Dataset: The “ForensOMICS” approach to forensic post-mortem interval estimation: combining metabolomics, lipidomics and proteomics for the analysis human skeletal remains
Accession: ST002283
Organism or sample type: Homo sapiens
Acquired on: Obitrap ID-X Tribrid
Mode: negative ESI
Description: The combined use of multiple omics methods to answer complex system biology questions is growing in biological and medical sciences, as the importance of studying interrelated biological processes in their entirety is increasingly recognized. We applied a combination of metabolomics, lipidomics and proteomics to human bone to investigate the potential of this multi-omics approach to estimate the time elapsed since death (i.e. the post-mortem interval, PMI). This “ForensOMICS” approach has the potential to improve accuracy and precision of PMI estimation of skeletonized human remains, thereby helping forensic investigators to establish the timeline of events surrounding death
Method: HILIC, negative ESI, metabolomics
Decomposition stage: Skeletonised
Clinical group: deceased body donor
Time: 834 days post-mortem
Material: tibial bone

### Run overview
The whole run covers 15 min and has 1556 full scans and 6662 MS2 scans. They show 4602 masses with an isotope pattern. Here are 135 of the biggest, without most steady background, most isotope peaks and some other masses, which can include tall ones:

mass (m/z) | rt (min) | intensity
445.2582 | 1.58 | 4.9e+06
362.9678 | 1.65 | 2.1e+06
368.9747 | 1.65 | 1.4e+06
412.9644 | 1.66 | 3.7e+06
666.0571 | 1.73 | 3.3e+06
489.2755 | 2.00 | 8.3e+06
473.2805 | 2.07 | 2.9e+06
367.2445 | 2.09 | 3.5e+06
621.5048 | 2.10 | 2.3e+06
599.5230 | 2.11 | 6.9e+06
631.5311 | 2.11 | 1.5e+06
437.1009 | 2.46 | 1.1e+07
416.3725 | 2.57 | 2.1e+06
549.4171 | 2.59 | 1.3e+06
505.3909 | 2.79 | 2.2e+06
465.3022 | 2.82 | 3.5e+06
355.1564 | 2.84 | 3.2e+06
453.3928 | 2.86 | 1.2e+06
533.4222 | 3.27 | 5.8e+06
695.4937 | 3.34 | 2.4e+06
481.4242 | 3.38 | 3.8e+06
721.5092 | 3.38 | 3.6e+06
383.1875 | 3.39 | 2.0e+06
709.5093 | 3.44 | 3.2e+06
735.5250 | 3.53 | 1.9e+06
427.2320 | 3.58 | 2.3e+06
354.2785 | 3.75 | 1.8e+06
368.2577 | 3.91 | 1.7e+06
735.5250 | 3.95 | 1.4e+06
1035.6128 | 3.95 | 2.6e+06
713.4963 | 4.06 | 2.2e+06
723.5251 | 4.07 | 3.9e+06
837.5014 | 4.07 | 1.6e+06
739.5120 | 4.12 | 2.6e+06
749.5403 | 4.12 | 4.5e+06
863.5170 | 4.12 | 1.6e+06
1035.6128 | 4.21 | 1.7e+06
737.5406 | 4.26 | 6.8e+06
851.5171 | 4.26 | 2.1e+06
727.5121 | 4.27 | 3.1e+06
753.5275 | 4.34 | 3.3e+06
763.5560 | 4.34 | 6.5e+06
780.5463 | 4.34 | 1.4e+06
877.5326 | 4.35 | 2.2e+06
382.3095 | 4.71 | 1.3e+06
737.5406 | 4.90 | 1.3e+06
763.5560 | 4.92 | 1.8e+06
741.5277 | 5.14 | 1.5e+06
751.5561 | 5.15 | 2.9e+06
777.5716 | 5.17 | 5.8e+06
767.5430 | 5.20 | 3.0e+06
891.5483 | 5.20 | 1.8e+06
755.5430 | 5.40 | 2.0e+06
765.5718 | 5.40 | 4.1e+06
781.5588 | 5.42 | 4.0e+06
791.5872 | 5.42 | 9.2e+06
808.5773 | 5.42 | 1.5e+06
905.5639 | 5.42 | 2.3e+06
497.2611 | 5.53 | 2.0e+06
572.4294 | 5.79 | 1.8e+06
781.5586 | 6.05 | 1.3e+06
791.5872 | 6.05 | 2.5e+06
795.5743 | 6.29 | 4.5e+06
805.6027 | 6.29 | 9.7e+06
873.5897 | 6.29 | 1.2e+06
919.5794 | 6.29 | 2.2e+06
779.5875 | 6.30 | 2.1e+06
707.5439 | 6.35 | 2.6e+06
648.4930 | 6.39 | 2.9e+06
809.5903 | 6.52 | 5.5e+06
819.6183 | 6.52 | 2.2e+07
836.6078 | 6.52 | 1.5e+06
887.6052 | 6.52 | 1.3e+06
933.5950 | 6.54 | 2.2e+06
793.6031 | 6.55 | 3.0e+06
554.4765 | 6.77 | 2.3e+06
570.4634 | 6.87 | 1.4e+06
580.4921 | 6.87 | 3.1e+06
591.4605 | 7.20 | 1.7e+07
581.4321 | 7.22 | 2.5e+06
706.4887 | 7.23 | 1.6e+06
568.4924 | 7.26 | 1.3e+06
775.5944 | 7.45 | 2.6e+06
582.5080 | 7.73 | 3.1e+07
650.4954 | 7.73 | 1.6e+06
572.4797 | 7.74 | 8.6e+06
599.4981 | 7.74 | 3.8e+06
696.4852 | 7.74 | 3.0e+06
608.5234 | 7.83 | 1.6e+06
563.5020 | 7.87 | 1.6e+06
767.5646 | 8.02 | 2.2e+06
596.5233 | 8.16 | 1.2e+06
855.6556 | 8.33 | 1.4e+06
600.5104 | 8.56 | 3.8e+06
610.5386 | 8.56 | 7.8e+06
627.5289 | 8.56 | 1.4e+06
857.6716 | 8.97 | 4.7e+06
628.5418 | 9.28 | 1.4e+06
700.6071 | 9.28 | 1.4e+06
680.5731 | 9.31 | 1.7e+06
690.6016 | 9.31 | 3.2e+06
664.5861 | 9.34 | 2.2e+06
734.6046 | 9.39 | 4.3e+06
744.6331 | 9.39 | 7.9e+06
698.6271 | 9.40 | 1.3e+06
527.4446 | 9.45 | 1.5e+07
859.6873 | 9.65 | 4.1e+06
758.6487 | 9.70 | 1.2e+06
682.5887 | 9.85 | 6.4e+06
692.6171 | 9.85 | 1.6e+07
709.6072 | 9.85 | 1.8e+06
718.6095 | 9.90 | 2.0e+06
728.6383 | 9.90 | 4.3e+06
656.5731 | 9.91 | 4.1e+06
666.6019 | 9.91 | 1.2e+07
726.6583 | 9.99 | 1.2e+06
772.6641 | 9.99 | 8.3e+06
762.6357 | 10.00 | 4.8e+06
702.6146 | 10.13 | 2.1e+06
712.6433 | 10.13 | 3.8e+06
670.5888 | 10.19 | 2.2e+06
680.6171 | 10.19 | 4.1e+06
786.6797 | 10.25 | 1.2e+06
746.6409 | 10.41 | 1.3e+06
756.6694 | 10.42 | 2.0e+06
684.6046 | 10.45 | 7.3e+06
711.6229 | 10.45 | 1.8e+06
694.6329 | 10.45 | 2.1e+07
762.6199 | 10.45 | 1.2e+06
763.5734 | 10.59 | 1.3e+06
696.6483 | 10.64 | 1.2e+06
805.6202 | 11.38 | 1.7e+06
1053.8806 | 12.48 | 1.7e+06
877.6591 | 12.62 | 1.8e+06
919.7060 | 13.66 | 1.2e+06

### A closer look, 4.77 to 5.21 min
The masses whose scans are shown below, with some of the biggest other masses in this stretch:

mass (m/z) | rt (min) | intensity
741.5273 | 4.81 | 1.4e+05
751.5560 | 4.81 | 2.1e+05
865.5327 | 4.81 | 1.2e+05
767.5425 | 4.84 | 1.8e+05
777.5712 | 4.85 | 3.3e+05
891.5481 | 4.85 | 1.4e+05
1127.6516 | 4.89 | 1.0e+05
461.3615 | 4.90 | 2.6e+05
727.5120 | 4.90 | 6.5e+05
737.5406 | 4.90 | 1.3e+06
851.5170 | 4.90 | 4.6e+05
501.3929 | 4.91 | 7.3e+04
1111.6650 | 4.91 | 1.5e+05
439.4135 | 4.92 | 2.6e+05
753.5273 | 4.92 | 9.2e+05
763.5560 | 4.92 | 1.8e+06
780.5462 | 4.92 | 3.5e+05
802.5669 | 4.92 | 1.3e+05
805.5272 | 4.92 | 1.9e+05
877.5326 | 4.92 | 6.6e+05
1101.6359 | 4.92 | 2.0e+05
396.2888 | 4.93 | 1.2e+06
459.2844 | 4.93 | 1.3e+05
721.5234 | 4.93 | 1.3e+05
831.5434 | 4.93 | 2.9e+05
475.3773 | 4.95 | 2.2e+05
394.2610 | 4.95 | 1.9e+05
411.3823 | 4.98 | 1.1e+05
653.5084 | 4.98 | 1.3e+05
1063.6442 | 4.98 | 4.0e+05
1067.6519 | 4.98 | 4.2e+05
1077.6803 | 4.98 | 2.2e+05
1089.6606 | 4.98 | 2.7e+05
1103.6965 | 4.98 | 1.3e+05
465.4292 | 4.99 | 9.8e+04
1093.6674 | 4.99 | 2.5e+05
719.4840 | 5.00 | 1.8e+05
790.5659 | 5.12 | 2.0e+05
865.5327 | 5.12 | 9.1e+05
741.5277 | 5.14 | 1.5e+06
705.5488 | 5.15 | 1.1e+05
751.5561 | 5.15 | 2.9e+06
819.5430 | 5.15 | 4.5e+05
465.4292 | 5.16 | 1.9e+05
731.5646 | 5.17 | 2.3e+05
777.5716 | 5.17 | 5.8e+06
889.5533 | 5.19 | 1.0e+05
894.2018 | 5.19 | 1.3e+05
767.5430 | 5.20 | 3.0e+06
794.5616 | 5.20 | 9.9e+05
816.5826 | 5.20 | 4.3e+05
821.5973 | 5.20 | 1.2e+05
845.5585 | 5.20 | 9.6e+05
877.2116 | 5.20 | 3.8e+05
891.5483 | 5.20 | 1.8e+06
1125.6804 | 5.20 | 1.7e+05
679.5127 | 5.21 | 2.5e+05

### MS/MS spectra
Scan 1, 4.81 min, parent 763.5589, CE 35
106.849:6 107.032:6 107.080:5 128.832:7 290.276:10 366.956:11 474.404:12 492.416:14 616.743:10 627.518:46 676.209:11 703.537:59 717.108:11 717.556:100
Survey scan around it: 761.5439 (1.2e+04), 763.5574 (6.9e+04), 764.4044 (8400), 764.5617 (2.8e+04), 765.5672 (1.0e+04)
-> The ion is C40H80N2O9P-. (p = 0.95).
Peak assignments:
717.556: C39H78N2O7P- (CH2O2 lost)
703.537: C38H76N2O7P- (C2H4O2 lost)
492.416: C27H59NO4P-
474.404: C27H57NO3P-

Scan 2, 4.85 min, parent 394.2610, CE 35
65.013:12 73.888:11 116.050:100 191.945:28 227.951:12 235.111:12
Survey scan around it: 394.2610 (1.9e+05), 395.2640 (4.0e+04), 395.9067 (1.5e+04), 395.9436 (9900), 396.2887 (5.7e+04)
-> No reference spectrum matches. No confident formula.

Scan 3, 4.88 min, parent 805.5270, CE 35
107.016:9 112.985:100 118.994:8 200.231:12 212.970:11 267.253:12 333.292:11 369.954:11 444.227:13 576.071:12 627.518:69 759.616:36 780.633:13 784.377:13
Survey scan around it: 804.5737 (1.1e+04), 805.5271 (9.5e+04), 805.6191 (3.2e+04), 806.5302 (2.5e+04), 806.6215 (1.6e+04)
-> Ion formula probably C41H74N4NaO10-. This ion alone may not settle the call. (p = 0.79).
Peak assignments:
444.227: C18H35N3NaO8-
333.292: C21H37N2O-
112.985: C2H2NaO4-

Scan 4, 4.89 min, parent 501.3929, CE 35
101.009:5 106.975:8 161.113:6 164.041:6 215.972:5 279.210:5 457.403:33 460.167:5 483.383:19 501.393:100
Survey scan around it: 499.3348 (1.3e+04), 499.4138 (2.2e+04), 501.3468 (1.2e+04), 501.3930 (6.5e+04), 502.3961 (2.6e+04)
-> Ion formula probably C32H53O4-. (p = 0.87).
Peak assignments:
501.393: precursor
483.383: C32H51O3- (H2O lost)
457.403: C31H53O2- (CO2 lost)
Ranked candidates for C32H54O4 [M-H]-:
8-[2-(7-carboxyheptyl)-4-decylphenyl]octanoic acid, CCCCCCCCCCc1ccc(CCCCCCCC(=O)O)c(CCCCCCCC(=O)O)c1 (0.10)
9-[2-(8-carboxyoctyl)-4-octylphenyl]nonanoic acid, CCCCCCCCc1ccc(CCCCCCCCC(=O)O)c(CCCCCCCCC(=O)O)c1 (0.09)
10-[2-(9-carboxynonyl)-4-hexylphenyl]decanoic acid, CCCCCCc1ccc(CCCCCCCCCC(=O)O)c(CCCCCCCCCC(=O)O)c1 (0.09)
not listed (0.72)

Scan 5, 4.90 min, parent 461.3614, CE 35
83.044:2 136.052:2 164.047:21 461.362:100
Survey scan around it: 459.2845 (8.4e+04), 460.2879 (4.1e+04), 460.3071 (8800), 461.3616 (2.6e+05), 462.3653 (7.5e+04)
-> Ion formula probably C29H49O4-. A better scan would help confirm this. (p = 0.69)

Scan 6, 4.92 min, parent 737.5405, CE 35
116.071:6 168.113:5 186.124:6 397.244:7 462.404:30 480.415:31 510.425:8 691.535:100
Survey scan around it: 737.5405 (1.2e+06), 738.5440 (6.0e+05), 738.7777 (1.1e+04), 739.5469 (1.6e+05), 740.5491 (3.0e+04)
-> Ion formula probably C40H73N4O8-. (p = 0.81).
Peak assignments:
691.535: C39H71N4O6- (CH2O2 lost)
462.404: C28H52N3O2-
397.244: C19H33N4O5-
186.124: C8H16N3O2-
168.113: C8H14N3O-
116.071: C5H10NO2-

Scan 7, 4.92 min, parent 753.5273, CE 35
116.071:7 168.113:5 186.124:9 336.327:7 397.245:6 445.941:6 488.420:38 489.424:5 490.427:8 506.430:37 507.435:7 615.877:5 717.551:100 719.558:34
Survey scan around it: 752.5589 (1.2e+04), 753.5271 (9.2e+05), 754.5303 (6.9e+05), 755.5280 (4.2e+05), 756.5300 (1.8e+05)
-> Comes out with scan 1, and together they fit one molecule, C39H79N2O7P, as [M+HCOO]- there and [M+Cl]- here. Without that clue: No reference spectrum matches. No confident formula. Precursor loses HCl to 717.551.

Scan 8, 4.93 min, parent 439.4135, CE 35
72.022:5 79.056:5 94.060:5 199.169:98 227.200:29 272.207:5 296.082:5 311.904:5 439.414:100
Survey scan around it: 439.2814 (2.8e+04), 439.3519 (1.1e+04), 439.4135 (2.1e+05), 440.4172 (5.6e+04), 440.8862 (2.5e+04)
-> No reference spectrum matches. Ranked ion formulas (unconfirmed): C28H55O3-, score 0.83. If right, neutral C28H56O3, [M-H]-. If C28H55O3-: fragment formulas: 227.200 C14H27O2-, 199.169 C12H23O2-, 79.056 C6H7-.

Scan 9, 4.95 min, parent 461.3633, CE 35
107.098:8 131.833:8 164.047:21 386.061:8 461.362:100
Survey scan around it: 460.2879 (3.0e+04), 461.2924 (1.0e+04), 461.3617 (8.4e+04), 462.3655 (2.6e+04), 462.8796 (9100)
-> Ion formula probably C29H49O4-. A better scan would help confirm this.

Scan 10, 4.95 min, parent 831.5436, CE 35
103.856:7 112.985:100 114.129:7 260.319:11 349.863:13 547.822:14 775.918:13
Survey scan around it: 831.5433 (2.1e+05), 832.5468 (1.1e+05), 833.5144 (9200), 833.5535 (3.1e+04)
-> Comes out with scan 1, and together they fit one molecule, C39H79N2O7P, as [M+HCOO]- there and [M+HCOO+HCOONa]- here. So this ion is probably C41H81N2NaO11P-.
Peak assignments:
114.129: C7H16N-
112.985: C2H2NaO4-

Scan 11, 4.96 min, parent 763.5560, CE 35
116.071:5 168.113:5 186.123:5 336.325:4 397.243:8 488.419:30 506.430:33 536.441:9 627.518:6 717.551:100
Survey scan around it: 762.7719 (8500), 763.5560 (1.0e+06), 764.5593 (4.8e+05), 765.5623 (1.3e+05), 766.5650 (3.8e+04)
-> The ion is C40H80N2O9P-. A better scan would help confirm this. (p = 0.93).
Peak assignments:
717.551: C39H78N2O7P- (CH2O2 lost)
536.441: C29H63NO5P-
506.430: C28H61NO4P-
488.419: C28H59NO3P-
336.325: C22H42NO-
116.071: C5H10NO2-

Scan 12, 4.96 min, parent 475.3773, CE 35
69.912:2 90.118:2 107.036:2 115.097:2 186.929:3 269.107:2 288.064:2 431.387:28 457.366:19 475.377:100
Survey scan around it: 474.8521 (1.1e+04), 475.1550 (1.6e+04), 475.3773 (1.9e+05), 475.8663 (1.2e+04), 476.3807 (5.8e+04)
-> Ion formula probably C30H51O4-. (p = 0.81).
Peak assignments:
475.377: precursor
457.366: C30H49O3- (H2O lost)
431.387: C29H51O2- (CO2 lost)
Ranked candidates for C30H52O4 [M-H]-:
CCC(CCC(C)C1CCC2C3C(CCC12C)C1(C)CCCCC1CC3(O)O)C(C)CC(=O)O (0.16)
CC(C)CCCC(C)C1CCC2(C)C3CCC(C(C)(C)C(=O)O)C(C)(CC(=O)O)C3CCC12C (0.05)
not listed (0.79)

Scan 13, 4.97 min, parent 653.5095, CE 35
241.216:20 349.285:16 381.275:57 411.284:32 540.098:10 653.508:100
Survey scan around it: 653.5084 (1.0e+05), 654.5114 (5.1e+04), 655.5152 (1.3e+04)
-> The ion is C37H69N2O7-. (p = 0.99).
Peak assignments:
653.508: precursor
411.284: C22H39N2O5-
381.275: C21H37N2O4-
349.285: C21H37N2O2-
241.216: C15H29O2-

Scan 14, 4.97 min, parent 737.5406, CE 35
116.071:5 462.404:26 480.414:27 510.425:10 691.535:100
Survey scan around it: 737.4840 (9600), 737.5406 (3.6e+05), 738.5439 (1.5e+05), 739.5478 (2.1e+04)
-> Ion formula probably C40H73N4O8-. (p = 0.81).
Peak assignments:
691.535: C39H71N4O6- (CH2O2 lost)
462.404: C28H52N3O2-
116.071: C5H10NO2-

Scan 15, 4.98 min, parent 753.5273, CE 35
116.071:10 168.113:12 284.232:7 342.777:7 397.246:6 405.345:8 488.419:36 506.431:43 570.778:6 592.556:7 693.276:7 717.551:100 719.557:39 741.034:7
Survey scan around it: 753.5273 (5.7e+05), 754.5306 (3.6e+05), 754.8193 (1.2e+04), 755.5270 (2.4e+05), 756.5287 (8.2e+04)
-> Comes out with scan 1, and the two masses fit one molecule, C39H79N2O7P, as [M+HCOO]- there and [M+Cl]- here. Without that clue: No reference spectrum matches. No confident formula. Precursor loses HCl to 717.551.

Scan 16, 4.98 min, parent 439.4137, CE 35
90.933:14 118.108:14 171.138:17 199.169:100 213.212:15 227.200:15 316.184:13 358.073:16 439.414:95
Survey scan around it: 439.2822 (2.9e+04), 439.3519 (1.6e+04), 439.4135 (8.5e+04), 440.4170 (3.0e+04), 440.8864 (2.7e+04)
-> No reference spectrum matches. Ranked ion formulas (unconfirmed): C28H55O3-, score 0.70. If right, neutral C28H56O3, [M-H]-. If C28H55O3-: fragment formulas: 227.200 C14H27O2-, 199.169 C12H23O2-, 171.138 C10H19O2-.

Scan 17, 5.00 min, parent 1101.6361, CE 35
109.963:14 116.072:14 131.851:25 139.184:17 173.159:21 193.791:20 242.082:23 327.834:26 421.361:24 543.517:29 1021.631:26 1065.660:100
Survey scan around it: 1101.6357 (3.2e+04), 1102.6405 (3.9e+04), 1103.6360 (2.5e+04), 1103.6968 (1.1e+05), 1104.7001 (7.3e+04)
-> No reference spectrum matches. No confident formula. Precursor loses HCl to 1065.660.

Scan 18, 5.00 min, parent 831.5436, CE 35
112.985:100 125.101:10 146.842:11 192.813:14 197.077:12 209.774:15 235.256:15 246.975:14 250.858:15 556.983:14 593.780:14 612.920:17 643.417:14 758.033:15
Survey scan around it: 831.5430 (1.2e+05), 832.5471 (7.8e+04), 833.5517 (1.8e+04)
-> Comes out with scan 1, and together they fit one molecule, C39H79N2O7P, as [M+HCOO]- there and [M+HCOO+HCOONa]- here. That would make the ion C41H81N2NaO11P-.

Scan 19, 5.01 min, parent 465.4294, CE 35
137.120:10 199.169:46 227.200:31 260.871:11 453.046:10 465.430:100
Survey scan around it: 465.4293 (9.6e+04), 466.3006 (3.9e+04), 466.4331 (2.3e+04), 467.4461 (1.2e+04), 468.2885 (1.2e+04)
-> Likely formula C30H58O3 ([M-H]-, ion C30H57O3-). A better scan would help confirm this. (p = 0.81).
Peak assignments:
465.430: precursor
227.200: C14H27O2-
199.169: C12H23O2-
Ranked candidates for C30H58O3 [M-H]-:
[(Z,12R)-12-hydroxyoctadec-9-enyl] dodecanoate, CCCCCCCCCCCC(=O)OCCCCCCCCC=CCC(O)CCCCCC (0.10)
16-hydroxyhexadecyl (Z)-tetradec-9-enoate, CCCCC=CCCCCCCCC(=O)OCCCCCCCCCCCCCCCCO (0.03)
CCCCCCCCCCCCCCCC(O)C(C=O)C(=O)CCCCCCCCCCC (in silico) (0.03)
not listed (0.84)

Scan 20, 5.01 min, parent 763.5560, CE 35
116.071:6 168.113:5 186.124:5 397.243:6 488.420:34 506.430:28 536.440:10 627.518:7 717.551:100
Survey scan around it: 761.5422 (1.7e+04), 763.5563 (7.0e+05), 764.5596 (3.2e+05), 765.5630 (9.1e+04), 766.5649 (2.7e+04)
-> Ion formula probably C40H80N2O9P-. A better scan would help confirm this. (p = 0.72).
Peak assignments:
717.551: C39H78N2O7P- (CH2O2 lost)
536.440: C29H63NO5P-
506.430: C28H61NO4P-
488.420: C28H59NO3P-
116.071: C5H10NO2-

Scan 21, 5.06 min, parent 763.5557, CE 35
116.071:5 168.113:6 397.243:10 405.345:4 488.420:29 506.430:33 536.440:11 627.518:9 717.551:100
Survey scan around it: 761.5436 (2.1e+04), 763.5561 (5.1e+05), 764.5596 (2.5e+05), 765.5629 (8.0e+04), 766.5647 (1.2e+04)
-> Ion formula probably C40H80N2O9P-. A better scan would help confirm this. (p = 0.72).
Peak assignments:
717.551: C39H78N2O7P- (CH2O2 lost)
536.440: C29H63NO5P-
506.430: C28H61NO4P-
488.420: C28H59NO3P-
116.071: C5H10NO2-

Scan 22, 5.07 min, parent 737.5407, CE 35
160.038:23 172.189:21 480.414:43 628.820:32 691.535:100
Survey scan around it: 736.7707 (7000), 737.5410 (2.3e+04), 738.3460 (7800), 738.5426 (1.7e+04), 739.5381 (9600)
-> Ion formula probably C40H73N4O8-. A better scan would help confirm this. (p = 0.79).
Peak assignments:
691.535: C39H71N4O6- (CH2O2 lost)
480.414: C28H54N3O3-

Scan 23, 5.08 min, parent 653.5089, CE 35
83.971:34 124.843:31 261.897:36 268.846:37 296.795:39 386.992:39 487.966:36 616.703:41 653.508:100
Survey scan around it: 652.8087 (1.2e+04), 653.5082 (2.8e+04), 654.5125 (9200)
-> Likely inorganic or metal-containing ion. (p = 0.65)

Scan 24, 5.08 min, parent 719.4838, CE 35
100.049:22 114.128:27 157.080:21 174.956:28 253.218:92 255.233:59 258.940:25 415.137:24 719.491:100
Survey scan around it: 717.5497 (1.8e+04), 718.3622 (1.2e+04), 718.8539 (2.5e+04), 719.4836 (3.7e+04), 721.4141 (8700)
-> Ion formula probably C38H72O10P-.
Peak assignments:
719.491: precursor
255.233: C16H31O2-
253.218: C16H29O2-

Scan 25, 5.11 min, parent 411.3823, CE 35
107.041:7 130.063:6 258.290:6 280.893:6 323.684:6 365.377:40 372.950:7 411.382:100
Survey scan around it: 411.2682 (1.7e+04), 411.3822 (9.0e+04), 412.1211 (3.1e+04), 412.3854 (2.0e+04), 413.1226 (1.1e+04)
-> Ion formula probably C26H51O3-. (p = 0.59).
Peak assignments:
411.382: precursor
365.377: C25H49O- (CH2O2 lost)

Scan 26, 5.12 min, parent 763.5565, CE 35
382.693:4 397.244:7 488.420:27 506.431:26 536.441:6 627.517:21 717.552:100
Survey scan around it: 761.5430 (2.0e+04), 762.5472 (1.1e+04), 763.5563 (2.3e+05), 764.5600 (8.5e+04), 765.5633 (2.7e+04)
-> Ion formula probably C40H80N2O9P-. A better scan would help confirm this. (p = 0.72).
Peak assignments:
717.552: C39H78N2O7P- (CH2O2 lost)
536.441: C29H63NO5P-
506.431: C28H61NO4P-
488.420: C28H59NO3P-

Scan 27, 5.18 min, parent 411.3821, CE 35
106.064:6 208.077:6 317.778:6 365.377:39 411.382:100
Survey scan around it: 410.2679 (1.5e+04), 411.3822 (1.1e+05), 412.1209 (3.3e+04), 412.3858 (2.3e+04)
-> Ion formula probably C26H51O3-. (p = 0.85). Likely class: Fatty Acyls.
Peak assignments:
411.382: precursor
365.377: C25H49O- (CH2O2 lost)

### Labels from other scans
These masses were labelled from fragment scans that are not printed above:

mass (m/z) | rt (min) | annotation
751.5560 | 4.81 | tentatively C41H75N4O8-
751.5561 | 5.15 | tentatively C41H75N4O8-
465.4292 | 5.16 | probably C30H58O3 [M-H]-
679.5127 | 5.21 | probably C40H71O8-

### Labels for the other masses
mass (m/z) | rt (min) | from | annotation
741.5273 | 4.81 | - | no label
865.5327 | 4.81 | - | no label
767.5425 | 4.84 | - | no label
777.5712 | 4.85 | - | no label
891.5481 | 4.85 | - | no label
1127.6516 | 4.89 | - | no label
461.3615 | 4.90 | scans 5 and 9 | tentatively C29H49O4-
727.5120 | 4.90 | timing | probably [M+Cl]- of the molecule that gives 737.5406 (tentatively C39H72N4O6)
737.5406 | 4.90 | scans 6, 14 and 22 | tentatively C40H73N4O8-, which with 727.5120 and 805.5272 fits [M+HCOO]- of C39H72N4O6
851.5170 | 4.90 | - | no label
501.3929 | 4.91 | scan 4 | tentatively C32H53O4-
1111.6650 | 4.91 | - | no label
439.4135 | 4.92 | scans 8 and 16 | no label
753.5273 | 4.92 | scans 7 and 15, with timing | probably [M+Cl]- of the molecule that gives 763.5560 (C39H79N2O7P)
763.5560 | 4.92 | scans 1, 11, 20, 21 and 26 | C40H80N2O9P-, which with 753.5273, 780.5462 and 831.5434 fits [M+HCOO]- of C39H79N2O7P
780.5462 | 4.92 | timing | probably [M+NO3]- of the molecule that gives 763.5560 (C39H79N2O7P)
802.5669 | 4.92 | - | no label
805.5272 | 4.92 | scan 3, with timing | probably [M+HCOO+HCOONa]- of the molecule that gives 737.5406 (tentatively C39H72N4O6)
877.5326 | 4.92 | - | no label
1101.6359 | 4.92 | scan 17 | no label
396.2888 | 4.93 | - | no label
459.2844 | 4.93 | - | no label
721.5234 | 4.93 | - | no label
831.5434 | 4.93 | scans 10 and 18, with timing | probably [M+HCOO+HCOONa]- of the molecule that gives 763.5560 (C39H79N2O7P)
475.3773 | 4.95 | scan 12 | tentatively C30H51O4-
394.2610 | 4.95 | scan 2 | no label
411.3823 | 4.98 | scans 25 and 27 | tentatively C26H51O3-
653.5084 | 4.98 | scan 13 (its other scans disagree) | C37H69N2O7-
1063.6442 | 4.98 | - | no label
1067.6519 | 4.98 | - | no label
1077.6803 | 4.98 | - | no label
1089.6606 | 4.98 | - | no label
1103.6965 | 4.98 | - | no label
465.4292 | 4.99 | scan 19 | probably C30H58O3 [M-H]-
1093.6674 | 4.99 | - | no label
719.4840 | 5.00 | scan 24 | tentatively C38H72O10P-
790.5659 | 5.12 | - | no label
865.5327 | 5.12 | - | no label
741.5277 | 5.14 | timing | probably [M+Cl]- of the molecule that gives 751.5561 (tentatively C40H74N4O6)
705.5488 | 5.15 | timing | probably [M-H]- of the molecule that gives 751.5561 (tentatively C40H74N4O6)
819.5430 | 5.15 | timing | probably [M+HCOO+HCOONa]- of the molecule that gives 751.5561 (tentatively C40H74N4O6)
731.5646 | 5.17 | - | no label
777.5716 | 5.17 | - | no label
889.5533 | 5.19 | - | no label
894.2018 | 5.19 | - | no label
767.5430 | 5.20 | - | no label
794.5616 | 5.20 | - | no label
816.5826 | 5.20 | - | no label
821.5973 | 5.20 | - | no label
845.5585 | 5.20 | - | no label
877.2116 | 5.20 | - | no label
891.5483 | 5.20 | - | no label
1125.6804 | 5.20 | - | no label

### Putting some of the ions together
- At 4.90 min, 3 masses probably come from one molecule, C39H72N4O6: 737.5406 [M+HCOO]-, 727.5120 [M+Cl]- and 805.5272 [M+HCOO+HCOONa]-.
- At 4.92 min, 4 masses probably come from one molecule, C39H79N2O7P: 763.5560 [M+HCOO]-, 753.5273 [M+Cl]-, 780.5462 [M+NO3]- and 831.5434 [M+HCOO+HCOONa]-.
- At 5.15 min, 4 masses probably come from one molecule, C40H74N4O6: 751.5561 [M+HCOO]-, 705.5488 [M-H]-, 741.5277 [M+Cl]- and 819.5430 [M+HCOO+HCOONa]-.